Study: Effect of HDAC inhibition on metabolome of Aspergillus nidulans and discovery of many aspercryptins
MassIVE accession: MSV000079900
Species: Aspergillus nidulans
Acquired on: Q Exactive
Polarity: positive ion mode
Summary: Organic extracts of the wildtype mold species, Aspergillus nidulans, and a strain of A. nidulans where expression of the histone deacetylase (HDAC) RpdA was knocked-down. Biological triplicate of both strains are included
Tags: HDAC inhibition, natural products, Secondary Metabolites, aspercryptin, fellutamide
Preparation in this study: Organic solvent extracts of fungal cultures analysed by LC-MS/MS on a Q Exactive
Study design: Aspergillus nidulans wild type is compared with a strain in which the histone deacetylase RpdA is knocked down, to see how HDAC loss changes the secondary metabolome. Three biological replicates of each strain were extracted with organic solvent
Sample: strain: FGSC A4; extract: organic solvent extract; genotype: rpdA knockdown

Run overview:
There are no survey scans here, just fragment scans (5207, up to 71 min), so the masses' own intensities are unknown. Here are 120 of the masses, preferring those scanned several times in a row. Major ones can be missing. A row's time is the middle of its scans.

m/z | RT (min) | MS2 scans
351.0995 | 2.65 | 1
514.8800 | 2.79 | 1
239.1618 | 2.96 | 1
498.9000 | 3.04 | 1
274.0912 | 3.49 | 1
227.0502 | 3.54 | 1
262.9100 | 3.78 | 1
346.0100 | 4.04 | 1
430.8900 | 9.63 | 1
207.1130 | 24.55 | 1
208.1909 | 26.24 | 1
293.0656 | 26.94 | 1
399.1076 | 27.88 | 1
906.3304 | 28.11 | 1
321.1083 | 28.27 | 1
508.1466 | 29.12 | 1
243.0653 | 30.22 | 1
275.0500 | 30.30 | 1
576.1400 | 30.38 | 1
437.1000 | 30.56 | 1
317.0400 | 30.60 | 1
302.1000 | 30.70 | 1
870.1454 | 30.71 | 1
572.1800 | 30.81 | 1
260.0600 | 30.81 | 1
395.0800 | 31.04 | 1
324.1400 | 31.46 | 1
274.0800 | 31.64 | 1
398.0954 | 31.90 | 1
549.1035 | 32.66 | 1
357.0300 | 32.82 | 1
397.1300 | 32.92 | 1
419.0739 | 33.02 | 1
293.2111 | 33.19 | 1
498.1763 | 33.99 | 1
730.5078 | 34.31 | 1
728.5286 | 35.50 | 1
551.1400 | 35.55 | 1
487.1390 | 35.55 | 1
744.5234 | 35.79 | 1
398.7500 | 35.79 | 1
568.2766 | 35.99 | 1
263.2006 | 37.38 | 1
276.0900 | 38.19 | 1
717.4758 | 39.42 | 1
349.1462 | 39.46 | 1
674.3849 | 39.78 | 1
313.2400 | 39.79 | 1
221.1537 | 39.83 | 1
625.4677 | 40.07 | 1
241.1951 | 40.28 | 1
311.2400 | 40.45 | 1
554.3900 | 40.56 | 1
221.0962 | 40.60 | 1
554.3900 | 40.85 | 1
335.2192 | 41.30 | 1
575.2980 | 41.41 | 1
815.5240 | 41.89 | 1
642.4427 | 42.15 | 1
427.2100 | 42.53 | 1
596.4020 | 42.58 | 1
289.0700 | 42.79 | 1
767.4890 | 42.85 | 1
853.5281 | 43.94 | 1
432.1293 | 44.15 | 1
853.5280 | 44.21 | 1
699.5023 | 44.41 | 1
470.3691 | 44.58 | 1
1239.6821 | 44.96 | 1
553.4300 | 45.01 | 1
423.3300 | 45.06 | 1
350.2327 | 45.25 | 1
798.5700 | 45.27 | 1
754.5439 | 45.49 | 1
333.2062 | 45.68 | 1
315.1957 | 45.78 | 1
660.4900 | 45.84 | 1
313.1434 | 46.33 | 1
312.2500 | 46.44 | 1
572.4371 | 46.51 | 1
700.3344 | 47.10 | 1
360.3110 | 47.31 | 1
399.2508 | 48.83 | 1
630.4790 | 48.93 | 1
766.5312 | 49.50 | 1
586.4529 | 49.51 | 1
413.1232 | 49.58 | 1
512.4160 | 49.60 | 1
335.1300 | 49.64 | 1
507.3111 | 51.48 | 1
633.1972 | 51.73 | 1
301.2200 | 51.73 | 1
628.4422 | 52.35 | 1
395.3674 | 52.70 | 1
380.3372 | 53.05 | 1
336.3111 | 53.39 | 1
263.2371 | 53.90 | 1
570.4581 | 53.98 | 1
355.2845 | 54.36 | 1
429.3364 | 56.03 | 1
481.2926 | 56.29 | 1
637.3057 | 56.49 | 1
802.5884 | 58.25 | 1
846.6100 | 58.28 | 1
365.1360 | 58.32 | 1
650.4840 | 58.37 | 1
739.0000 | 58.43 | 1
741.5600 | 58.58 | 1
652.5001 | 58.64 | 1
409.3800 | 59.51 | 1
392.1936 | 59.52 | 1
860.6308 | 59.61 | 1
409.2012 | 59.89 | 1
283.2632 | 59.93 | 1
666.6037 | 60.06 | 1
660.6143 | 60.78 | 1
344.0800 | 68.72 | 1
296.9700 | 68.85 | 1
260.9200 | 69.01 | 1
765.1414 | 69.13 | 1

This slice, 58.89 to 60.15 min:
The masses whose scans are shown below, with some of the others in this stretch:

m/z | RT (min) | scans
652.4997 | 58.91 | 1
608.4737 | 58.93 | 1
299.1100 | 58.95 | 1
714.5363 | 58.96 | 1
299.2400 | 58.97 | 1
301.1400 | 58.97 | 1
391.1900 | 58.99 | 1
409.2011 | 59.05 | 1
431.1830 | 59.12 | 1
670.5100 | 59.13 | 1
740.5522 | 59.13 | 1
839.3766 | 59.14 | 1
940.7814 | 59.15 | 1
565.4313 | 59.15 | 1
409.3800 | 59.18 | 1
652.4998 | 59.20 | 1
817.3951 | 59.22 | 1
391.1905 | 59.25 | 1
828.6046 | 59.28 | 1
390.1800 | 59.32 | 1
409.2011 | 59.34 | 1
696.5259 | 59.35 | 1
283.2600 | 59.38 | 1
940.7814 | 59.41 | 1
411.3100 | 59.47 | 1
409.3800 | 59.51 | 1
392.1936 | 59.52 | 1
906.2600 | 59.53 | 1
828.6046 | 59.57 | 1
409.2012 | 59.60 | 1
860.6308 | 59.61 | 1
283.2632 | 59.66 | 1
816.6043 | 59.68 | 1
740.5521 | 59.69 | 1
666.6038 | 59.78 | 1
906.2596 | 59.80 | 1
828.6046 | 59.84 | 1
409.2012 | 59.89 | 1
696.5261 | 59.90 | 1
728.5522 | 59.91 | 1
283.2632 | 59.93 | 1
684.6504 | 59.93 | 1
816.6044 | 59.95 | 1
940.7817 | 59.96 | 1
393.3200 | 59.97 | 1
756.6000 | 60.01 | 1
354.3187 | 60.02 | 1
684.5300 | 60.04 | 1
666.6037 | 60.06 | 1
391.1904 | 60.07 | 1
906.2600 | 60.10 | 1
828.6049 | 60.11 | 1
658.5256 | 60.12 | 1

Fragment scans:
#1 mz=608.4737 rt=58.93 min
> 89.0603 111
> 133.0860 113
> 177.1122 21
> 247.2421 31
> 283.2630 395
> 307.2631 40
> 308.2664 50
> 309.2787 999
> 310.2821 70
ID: Ion C32H66NO9+, likely [M+NH4]+ of C32H62O9; structure open. Confidence 0.94.
Candidates for C32H62O9 [M+NH4]+, with the chance of each:
- CCCCCCCCC=CCCCCCCCC(=O)OCCOCCOCCOCCOCCOCCOCCO (in silico) 0.19
- something else 0.81
Assigned peaks:
- 283.2630 C18H35O2+
- 309.2787 C20H37O2+

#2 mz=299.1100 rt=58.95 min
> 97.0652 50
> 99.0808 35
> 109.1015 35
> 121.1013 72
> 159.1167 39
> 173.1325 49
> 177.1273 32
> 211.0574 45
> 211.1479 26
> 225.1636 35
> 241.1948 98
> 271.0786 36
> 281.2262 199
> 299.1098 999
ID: The ion is C12H20NaO7+.

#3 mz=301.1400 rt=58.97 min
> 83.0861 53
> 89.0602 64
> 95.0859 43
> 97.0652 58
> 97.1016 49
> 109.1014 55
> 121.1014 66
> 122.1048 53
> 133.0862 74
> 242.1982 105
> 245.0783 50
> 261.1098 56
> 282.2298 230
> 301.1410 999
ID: Neutral losses: C4H8 to 245.0783. By mass alone: 121.1014 C9H13+, 109.1014 C8H13+, 97.1016 C7H13+, 97.0652 C6H9O+, 95.0859 C7H11+, 89.0602 C4H9O2+, 83.0861 C6H11+. Possible markers: 89.0602 (polyethylene glycol unit).

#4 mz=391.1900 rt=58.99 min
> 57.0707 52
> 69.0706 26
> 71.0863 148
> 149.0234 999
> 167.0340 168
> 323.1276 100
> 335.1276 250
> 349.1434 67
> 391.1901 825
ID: Tentative composition C25H27O4+. Confidence 0.75.
Assigned peaks:
- 57.0707 C4H9+
- 71.0863 C5H11+
- 149.0234 C8H5O3+
- 167.0340 C8H7O4+
- 323.1276 C20H19O4+ loss of C5H8
- 335.1276 C21H19O4+ loss of C4H8
- 349.1434 C22H21O4+ loss of C3H6
- 391.1901 precursor

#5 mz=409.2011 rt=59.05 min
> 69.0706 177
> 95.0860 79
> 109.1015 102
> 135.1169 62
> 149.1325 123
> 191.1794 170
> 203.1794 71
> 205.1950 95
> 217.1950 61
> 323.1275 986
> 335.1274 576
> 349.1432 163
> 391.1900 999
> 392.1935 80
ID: The ion is C25H29O5+. Confidence 0.98.
Assigned peaks:
- 69.0706 C5H9+
- 95.0860 C7H11+
- 109.1015 C8H13+
- 135.1169 C10H15+
- 149.1325 C11H17+
- 191.1794 C14H23+
- 203.1794 C15H23+
- 323.1275 C20H19O4+ loss of C5H10O
- 335.1274 C21H19O4+ loss of C4H10O
- 349.1432 C22H21O4+ loss of C3H8O
- 391.1900 C25H27O4+ loss of H2O

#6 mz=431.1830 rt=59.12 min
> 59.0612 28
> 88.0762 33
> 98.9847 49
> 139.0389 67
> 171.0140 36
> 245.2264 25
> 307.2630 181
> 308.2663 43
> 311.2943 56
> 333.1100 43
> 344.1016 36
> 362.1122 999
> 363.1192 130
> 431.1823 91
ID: Ion C25H28NaO5+, likely [M+Na]+ of C25H28O5; structure open. Confidence 0.92.
Candidates for C25H28O5 [M+Na]+, with the chance of each:
- Emericellin, CC(C)=CCOc1c(C)cc2oc3c(CC=C(C)C)ccc(O)c3c(=O)c2c1CO 0.10
- Tenellone D, CC(C)=CCOc1cc(C)cc(C(=O)c2c(CC=C(C)C)ccc(O)c2C=O)c1O 0.10
- Tenellone M, CC(C)=CCOc1cc(C)c2c(c1O)C(=O)c1c(CC=C(C)C)ccc(O)c1CO2 0.07
- Isoemericellin, CC(C)=CCOc1c(C)cc2oc3ccc(CC=C(C)C)c(O)c3c(=O)c2c1CO 0.07
- CC(C)=CCC12CC=C(C)COc3cccc(CO)c3C(O)=C(C(=O)C=C1C)C2=O 0.03
- something else 0.63
Assigned peaks:
- 139.0389 C7H7O3+
- 333.1100 C19H18NaO4+ loss of C6H10O
- 362.1122 C20H19NaO5+•
- 431.1823 precursor

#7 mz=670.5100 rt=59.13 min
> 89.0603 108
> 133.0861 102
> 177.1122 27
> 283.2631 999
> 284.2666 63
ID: Ion C34H72NO11+, likely [M+NH4]+ of C34H68O11; structure open. Confidence 0.98.
Candidates for C34H68O11 [M+NH4]+, with the chance of each:
- CCCCCCCCCCCCCCCC(=O)OCCOCCOCCOCCOCCOCCOCCOCCOCCO 0.58
- something else 0.42
Assigned peaks:
- 89.0603 C4H9O2+
- 133.0861 C6H13O3+
- 283.2631 C18H35O2+

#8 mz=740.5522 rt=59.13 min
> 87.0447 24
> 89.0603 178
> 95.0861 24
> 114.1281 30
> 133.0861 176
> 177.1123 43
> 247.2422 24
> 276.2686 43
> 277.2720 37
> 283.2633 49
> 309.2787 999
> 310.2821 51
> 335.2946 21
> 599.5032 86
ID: Ion C38H78NO12+, likely [M+NH4]+ of C38H74O12; structure open. Confidence 0.79.
Candidates for C38H74O12 [M+NH4]+, with the chance of each:
- CCCCCCCCC=CCCCCCCCC(=O)OCCOCCOCCOCCOCCOCCOCCOCCOCCOCCO (in silico) 0.16
- something else 0.84
Assigned peaks:
- 89.0603 C4H9O2+
- 133.0861 C6H13O3+
- 177.1123 C8H17O4+
- 276.2686 C19H34N+
- 283.2633 C18H35O2+
- 309.2787 C20H37O2+

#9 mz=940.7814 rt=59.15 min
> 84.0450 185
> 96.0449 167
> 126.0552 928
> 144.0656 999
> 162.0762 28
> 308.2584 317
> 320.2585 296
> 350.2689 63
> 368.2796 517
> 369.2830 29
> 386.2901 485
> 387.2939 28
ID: By mass alone: 144.0656 C6H10NO3+, 96.0449 C5H6NO+, 84.0450 C4H6NO+. Possible markers: 84.0450 (glutamate or glutamine fragment).

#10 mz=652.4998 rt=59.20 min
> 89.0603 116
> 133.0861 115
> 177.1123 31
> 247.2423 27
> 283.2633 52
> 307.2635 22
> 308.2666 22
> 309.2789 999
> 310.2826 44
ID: Tentatively CCCCCCCCC=CCCCCCCCC(=O)OCCOCCOCCOCCOCCOCCOCCOCCO or a related isomer (C34H66O10, [M+NH4]+). Confidence 0.58. Class: Fatty Acyls.
Assigned peaks:
- 283.2633 C18H35O2+
- 309.2789 C20H37O2+

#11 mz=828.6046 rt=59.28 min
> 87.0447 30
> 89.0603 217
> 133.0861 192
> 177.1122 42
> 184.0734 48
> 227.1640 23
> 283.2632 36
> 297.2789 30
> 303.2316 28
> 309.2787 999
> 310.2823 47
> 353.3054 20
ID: Tentatively CCCCCCCCC=CCCCCCCCC(=O)OCCOCCOCCOCCOCCOCCOCCOCCOCCOCCOCCOCCO or a related isomer (C42H82O14, [M+NH4]+). Confidence 0.68.
Assigned peaks:
- 89.0603 C4H9O2+
- 133.0861 C6H13O3+
- 177.1122 C8H17O4+
- 309.2787 C20H37O2+

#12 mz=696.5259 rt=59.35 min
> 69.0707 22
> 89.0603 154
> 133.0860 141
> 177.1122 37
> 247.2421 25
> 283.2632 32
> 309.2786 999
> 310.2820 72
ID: Tentatively CCCCCCCCC=CCCCCCCCC(=O)OCCOCCOCCOCCOCCOCCOCCOCCOCCO or a related isomer (C36H70O11, [M+NH4]+). Confidence 0.65. Class: Fatty Acyls.
Assigned peaks:
- 89.0603 C4H9O2+
- 133.0860 C6H13O3+
- 309.2786 C20H37O2+

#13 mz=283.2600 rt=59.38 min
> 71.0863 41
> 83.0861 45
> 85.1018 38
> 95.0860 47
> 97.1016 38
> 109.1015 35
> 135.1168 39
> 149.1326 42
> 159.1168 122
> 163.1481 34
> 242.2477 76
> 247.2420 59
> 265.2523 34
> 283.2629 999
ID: By mass alone: 83.0861 C6H11+, 71.0863 C5H11+.

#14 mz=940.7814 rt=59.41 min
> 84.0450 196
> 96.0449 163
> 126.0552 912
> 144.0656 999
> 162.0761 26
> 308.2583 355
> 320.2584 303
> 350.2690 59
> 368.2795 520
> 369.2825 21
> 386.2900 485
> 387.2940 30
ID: By mass alone: 144.0656 C6H10NO3+, 96.0449 C5H6NO+, 84.0450 C4H6NO+. Possible markers: 84.0450 (glutamate or glutamine fragment).

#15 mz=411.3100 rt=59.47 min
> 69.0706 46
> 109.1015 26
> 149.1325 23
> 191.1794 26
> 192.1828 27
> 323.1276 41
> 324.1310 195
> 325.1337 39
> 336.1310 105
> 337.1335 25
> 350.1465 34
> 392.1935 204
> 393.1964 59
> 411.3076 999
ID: By mass alone: 149.1325 C11H17+, 109.1015 C8H13+, 69.0706 C5H9+.

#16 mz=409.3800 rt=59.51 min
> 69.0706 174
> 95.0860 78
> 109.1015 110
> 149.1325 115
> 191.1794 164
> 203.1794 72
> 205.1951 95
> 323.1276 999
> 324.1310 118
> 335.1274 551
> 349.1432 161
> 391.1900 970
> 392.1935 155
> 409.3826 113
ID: By mass alone: 149.1325 C11H17+, 109.1015 C8H13+, 95.0860 C7H11+, 69.0706 C5H9+.

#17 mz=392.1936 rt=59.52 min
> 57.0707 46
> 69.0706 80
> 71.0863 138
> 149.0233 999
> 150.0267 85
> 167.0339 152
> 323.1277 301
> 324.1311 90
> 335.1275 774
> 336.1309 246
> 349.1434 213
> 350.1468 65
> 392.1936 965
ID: By mass alone: 71.0863 C5H11+, 69.0706 C5H9+.

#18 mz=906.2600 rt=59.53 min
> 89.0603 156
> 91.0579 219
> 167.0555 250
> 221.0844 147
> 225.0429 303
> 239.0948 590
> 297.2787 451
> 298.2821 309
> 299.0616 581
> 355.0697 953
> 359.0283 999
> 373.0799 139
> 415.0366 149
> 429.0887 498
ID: Likely siloxane background ion. Confidence 0.95.

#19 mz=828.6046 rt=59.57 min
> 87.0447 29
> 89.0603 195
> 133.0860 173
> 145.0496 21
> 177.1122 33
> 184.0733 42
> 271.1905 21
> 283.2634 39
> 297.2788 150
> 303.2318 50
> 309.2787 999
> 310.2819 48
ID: Tentatively CCCCCCCCC=CCCCCCCCC(=O)OCCOCCOCCOCCOCCOCCOCCOCCOCCOCCOCCOCCO or a related isomer (C42H82O14, [M+NH4]+). Confidence 0.66.
Assigned peaks:
- 89.0603 C4H9O2+
- 133.0860 C6H13O3+
- 297.2788 C19H37O2+
- 303.2318 C20H31O2+
- 309.2787 C20H37O2+

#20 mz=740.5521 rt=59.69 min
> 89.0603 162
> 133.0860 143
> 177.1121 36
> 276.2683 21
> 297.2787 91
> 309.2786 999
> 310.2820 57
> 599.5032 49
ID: Ion C38H78NO12+, likely [M+NH4]+ of C38H74O12; structure open. Confidence 0.99. Class: Fatty Acyls.
Candidates for C38H74O12 [M+NH4]+, with the chance of each:
- CCCCCCCCC=CCCCCCCCC(=O)OCCOCCOCCOCCOCCOCCOCCOCCOCCOCCO (in silico) 0.22
- something else 0.78
Assigned peaks:
- 89.0603 C4H9O2+
- 133.0860 C6H13O3+
- 297.2787 C19H37O2+
- 309.2786 C20H37O2+

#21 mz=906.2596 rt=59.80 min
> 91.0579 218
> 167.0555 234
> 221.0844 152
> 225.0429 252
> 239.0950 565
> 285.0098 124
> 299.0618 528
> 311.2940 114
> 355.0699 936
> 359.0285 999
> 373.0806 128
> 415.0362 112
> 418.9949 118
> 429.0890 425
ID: Likely siloxane background ion. Confidence 0.95.

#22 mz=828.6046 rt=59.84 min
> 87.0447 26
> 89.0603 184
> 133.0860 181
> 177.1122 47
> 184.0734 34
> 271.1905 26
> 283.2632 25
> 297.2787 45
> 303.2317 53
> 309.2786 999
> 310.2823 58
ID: Tentatively CCCCCCCCC=CCCCCCCCC(=O)OCCOCCOCCOCCOCCOCCOCCOCCOCCOCCOCCOCCO or a related isomer (C42H82O14, [M+NH4]+). Confidence 0.66.
Assigned peaks:
- 89.0603 C4H9O2+
- 133.0860 C6H13O3+
- 177.1122 C8H17O4+
- 297.2787 C19H37O2+
- 303.2317 C20H31O2+
- 309.2786 C20H37O2+

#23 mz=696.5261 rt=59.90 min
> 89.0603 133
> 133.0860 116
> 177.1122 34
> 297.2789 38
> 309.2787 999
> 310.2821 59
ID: Tentatively CCCCCCCCC=CCCCCCCCC(=O)OCCOCCOCCOCCOCCOCCOCCOCCOCCO or a related isomer (C36H70O11, [M+NH4]+). Confidence 0.65. Class: Fatty Acyls.
Assigned peaks:
- 89.0603 C4H9O2+
- 133.0860 C6H13O3+
- 309.2787 C20H37O2+

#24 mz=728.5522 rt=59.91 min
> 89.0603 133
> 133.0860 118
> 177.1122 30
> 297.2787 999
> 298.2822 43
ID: Ion C37H78NO12+, likely [M+NH4]+ of C37H74O12; structure open. Confidence 0.87.
Candidates for C37H74O12 [M+NH4]+, with the chance of each:
- CCCCCCCCCCCCCCCCC(=O)OCCOCCOCCOCCOCCOCCOCCOCCOCCOCCO (in silico) 0.19
- something else 0.81
Assigned peaks:
- 89.0603 C4H9O2+
- 133.0860 C6H13O3+
- 297.2787 C19H37O2+

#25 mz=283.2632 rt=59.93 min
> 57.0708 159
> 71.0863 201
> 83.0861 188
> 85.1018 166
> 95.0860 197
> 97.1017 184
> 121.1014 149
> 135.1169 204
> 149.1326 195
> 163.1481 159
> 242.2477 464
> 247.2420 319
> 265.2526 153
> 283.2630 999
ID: The ion is C18H35O2+. Confidence 1.00.
Assigned peaks:
- 57.0708 C4H9+
- 71.0863 C5H11+
- 83.0861 C6H11+
- 85.1018 C6H13+
- 95.0860 C7H11+
- 97.1017 C7H13+
- 121.1014 C9H13+
- 135.1169 C10H15+
- 149.1326 C11H17+
- 247.2420 C18H31+ loss of 2 H2O
- 265.2526 C18H33O+ loss of H2O
- 283.2630 precursor

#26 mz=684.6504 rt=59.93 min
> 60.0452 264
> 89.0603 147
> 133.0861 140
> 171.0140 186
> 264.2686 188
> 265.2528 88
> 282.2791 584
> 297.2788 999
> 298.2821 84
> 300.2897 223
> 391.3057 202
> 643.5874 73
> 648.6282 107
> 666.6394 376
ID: Ion C42H86NO5+, likely [M+H]+ of C42H85NO5; structure open. Confidence 0.73. Class: Sphingolipids.
Assigned peaks:
- 60.0452 C2H6NO+
- 264.2686 C18H34N+
- 265.2528 C18H33O+
- 282.2791 C18H36NO+
- 297.2788 C19H37O2+
- 300.2897 C18H38NO2+
- 648.6282 C42H82NO3+ loss of 2 H2O
- 666.6394 C42H84NO4+ loss of H2O

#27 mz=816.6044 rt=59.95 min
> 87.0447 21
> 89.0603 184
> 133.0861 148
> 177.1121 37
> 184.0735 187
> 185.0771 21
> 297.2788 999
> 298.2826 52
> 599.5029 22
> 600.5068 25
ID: Ion C41H86NO14+, likely [M+NH4]+ of C41H82O14; structure open. Confidence 0.89.
Candidates for C41H82O14 [M+NH4]+, with the chance of each:
- CCCCCCCCCCCCCCCCC(=O)OCCOCCOCCOCCOCCOCCOCCOCCOCCOCCOCCOCCO (in silico) 0.19
- something else 0.81
Assigned peaks:
- 89.0603 C4H9O2+
- 133.0861 C6H13O3+
- 297.2788 C19H37O2+

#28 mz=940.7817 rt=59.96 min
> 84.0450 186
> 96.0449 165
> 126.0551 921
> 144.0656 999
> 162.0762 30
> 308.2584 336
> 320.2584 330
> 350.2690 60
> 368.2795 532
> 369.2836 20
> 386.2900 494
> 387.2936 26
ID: By mass alone: 144.0656 C6H10NO3+, 96.0449 C5H6NO+, 84.0450 C4H6NO+. Possible markers: 84.0450 (glutamate or glutamine fragment).

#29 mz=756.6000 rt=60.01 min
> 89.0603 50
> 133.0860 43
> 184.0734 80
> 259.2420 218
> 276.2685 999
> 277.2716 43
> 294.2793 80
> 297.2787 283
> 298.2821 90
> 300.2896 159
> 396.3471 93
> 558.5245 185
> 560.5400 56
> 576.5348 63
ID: Ion C43H82NO9+, likely [M+H]+ of C43H81NO9; structure open. Confidence 0.95.
Assigned peaks:
- 259.2420 C19H31+
- 276.2685 C19H34N+
- 294.2793 C19H36NO+
- 297.2787 C19H37O2+
- 300.2896 C18H38NO2+
- 396.3471 C24H46NO3+
- 558.5245 C37H68NO2+
- 560.5400 C37H70NO2+
- 576.5348 C37H70NO3+

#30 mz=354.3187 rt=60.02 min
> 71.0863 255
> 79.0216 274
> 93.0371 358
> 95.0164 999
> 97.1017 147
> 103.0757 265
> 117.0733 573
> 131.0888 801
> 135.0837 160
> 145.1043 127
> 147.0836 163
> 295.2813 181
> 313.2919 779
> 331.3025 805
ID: By mass alone: 103.0757 C5H11O2+, 97.1017 C7H13+, 71.0863 C5H11+.

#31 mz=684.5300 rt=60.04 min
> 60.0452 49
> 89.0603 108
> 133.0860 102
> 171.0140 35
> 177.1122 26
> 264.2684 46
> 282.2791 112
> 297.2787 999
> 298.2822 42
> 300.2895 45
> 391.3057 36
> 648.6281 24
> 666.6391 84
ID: Ion C35H74NO11+, likely [M+NH4]+ of C35H70O11; structure open. Confidence 0.89. Class: Fatty Acyls.
Candidates for C35H70O11 [M+NH4]+, with the chance of each:
- CCCCCCCCCCCCCCCCC(=O)OCCOCCOCCOCCOCCOCCOCCOCCOCCO (in silico) 0.16
- something else 0.84
Assigned peaks:
- 89.0603 C4H9O2+
- 133.0860 C6H13O3+
- 264.2684 C18H34N+
- 282.2791 C18H36NO+
- 297.2787 C19H37O2+
- 300.2895 C18H38NO2+

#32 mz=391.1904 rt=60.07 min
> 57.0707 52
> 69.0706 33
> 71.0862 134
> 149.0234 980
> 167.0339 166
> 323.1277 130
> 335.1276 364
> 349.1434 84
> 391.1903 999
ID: Tentative composition C25H27O4+. Confidence 0.75.
Assigned peaks:
- 57.0707 C4H9+
- 71.0862 C5H11+
- 149.0234 C8H5O3+
- 167.0339 C8H7O4+
- 323.1277 C20H19O4+ loss of C5H8
- 335.1276 C21H19O4+ loss of C4H8
- 349.1434 C22H21O4+ loss of C3H6
- 391.1903 precursor

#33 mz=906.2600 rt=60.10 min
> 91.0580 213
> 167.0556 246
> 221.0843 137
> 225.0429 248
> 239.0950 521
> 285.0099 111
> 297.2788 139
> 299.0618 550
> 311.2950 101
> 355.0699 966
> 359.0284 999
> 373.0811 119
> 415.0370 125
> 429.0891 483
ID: Likely siloxane background ion. Confidence 0.95.

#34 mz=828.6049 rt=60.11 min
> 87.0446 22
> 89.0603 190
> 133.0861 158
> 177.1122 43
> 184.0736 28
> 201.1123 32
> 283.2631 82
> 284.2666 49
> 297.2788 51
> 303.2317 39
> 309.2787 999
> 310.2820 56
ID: Tentatively CCCCCCCCC=CCCCCCCCC(=O)OCCOCCOCCOCCOCCOCCOCCOCCOCCOCCOCCOCCO or a related isomer (C42H82O14, [M+NH4]+). Confidence 0.66.
Assigned peaks:
- 89.0603 C4H9O2+
- 133.0861 C6H13O3+
- 177.1122 C8H17O4+
- 283.2631 C18H35O2+
- 297.2788 C19H37O2+
- 309.2787 C20H37O2+

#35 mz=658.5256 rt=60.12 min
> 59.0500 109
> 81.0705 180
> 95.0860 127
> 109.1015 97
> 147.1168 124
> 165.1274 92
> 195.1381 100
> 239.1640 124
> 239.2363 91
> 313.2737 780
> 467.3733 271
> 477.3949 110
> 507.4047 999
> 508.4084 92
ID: Ion C37H72NO8+, likely [M+NH4]+ of C37H68O8; structure open. Confidence 0.95.
Assigned peaks:
- 59.0500 C3H7O+
- 81.0705 C6H9+
- 95.0860 C7H11+
- 109.1015 C8H13+
- 147.1168 C11H15+
- 165.1274 C11H17O+
- 195.1381 C12H19O2+
- 239.1640 C14H23O3+
- 313.2737 C19H37O3+
- 467.3733 C28H51O5+

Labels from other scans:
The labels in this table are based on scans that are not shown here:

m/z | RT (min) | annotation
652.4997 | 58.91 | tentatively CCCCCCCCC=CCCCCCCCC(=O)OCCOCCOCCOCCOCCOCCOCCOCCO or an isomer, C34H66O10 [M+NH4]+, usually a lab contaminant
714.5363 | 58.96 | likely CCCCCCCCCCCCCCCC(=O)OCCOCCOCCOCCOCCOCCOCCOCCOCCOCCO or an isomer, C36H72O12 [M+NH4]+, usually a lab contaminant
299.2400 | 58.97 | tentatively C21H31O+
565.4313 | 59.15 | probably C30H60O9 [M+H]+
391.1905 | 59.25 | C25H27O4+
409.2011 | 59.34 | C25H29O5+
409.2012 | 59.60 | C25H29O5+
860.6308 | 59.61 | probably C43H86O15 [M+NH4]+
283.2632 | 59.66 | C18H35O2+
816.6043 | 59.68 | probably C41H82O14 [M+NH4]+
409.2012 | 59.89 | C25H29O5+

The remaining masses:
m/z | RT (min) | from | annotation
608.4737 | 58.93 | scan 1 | probably C32H62O9 [M+NH4]+
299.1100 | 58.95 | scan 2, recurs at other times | probably C12H20NaO7+ (perhaps background, or a peak's tail)
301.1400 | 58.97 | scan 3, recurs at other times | not assigned (perhaps background, or a peak's tail)
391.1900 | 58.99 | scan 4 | tentatively C25H27O4+
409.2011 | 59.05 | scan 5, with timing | probably [M+H]+ of the molecule that gives 431.1830 (C25H28O5)
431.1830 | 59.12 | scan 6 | probably C25H28O5 [M+Na]+
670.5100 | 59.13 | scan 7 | probably C34H68O11 [M+NH4]+
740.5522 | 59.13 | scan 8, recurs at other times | probably C38H74O12 [M+NH4]+ (perhaps background, or a peak's tail)
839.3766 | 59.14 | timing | probably [2M+Na]+ of the molecule that gives 431.1830 (C25H28O5)
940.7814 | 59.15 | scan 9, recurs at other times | not assigned (perhaps background, or a peak's tail)
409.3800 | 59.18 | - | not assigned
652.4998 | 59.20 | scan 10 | tentatively CCCCCCCCC=CCCCCCCCC(=O)OCCOCCOCCOCCOCCOCCOCCOCCO or an isomer, C34H66O10 [M+NH4]+, usually a lab contaminant
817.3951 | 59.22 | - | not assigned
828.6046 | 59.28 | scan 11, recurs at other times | tentatively CCCCCCCCC=CCCCCCCCC(=O)OCCOCCOCCOCCOCCOCCOCCOCCOCCOCCOCCOCCO or an isomer, C42H82O14 [M+NH4]+, usually a lab contaminant (perhaps background, or a peak's tail)
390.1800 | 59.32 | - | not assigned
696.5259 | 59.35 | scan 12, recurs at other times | tentatively CCCCCCCCC=CCCCCCCCC(=O)OCCOCCOCCOCCOCCOCCOCCOCCOCCO or an isomer, C36H70O11 [M+NH4]+, usually a lab contaminant (perhaps background, or a peak's tail)
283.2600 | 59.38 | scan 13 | not assigned
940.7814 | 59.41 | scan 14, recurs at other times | not assigned (perhaps background, or a peak's tail)
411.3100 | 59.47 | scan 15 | not assigned
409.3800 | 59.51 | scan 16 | not assigned
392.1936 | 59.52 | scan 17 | not assigned
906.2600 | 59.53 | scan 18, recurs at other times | probably a siloxane background ion (perhaps background, or a peak's tail)
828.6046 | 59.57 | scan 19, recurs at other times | tentatively CCCCCCCCC=CCCCCCCCC(=O)OCCOCCOCCOCCOCCOCCOCCOCCOCCOCCOCCOCCO or an isomer, C42H82O14 [M+NH4]+, usually a lab contaminant (perhaps background, or a peak's tail)
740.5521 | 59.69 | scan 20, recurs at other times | probably C38H74O12 [M+NH4]+ (perhaps background, or a peak's tail)
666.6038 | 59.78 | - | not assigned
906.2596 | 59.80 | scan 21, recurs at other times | probably a siloxane background ion (perhaps background, or a peak's tail)
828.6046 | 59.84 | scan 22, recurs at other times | tentatively CCCCCCCCC=CCCCCCCCC(=O)OCCOCCOCCOCCOCCOCCOCCOCCOCCOCCOCCOCCO or an isomer, C42H82O14 [M+NH4]+, usually a lab contaminant (perhaps background, or a peak's tail)
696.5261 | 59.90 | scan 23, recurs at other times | tentatively CCCCCCCCC=CCCCCCCCC(=O)OCCOCCOCCOCCOCCOCCOCCOCCOCCO or an isomer, C36H70O11 [M+NH4]+, usually a lab contaminant (perhaps background, or a peak's tail)
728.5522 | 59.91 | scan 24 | probably C37H74O12 [M+NH4]+
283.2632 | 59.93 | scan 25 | C18H35O2+
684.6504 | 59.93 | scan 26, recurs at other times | probably C42H85NO5 [M+H]+ (perhaps background, or a peak's tail)
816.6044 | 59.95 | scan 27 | probably C41H82O14 [M+NH4]+
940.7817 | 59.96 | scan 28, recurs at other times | not assigned (perhaps background, or a peak's tail)
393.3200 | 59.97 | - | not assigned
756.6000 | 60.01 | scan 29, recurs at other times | probably C43H81NO9 [M+H]+ (perhaps background, or a peak's tail)
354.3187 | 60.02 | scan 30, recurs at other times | not assigned (perhaps background, or a peak's tail)
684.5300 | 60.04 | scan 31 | probably C35H70O11 [M+NH4]+
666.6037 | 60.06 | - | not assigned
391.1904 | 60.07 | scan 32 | tentatively C25H27O4+
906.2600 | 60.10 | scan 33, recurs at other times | probably a siloxane background ion (perhaps background, or a peak's tail)
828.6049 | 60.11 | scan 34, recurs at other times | tentatively CCCCCCCCC=CCCCCCCCC(=O)OCCOCCOCCOCCOCCOCCOCCOCCOCCOCCOCCOCCO or an isomer, C42H82O14 [M+NH4]+, usually a lab contaminant (perhaps background, or a peak's tail)
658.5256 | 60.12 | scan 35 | probably C37H68O8 [M+NH4]+

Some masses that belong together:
- At 59.12 min, 3 masses probably come from one molecule, C25H28O5: 431.1830 [M+Na]+, 409.2011 [M+H]+ and 839.3766 [2M+Na]+.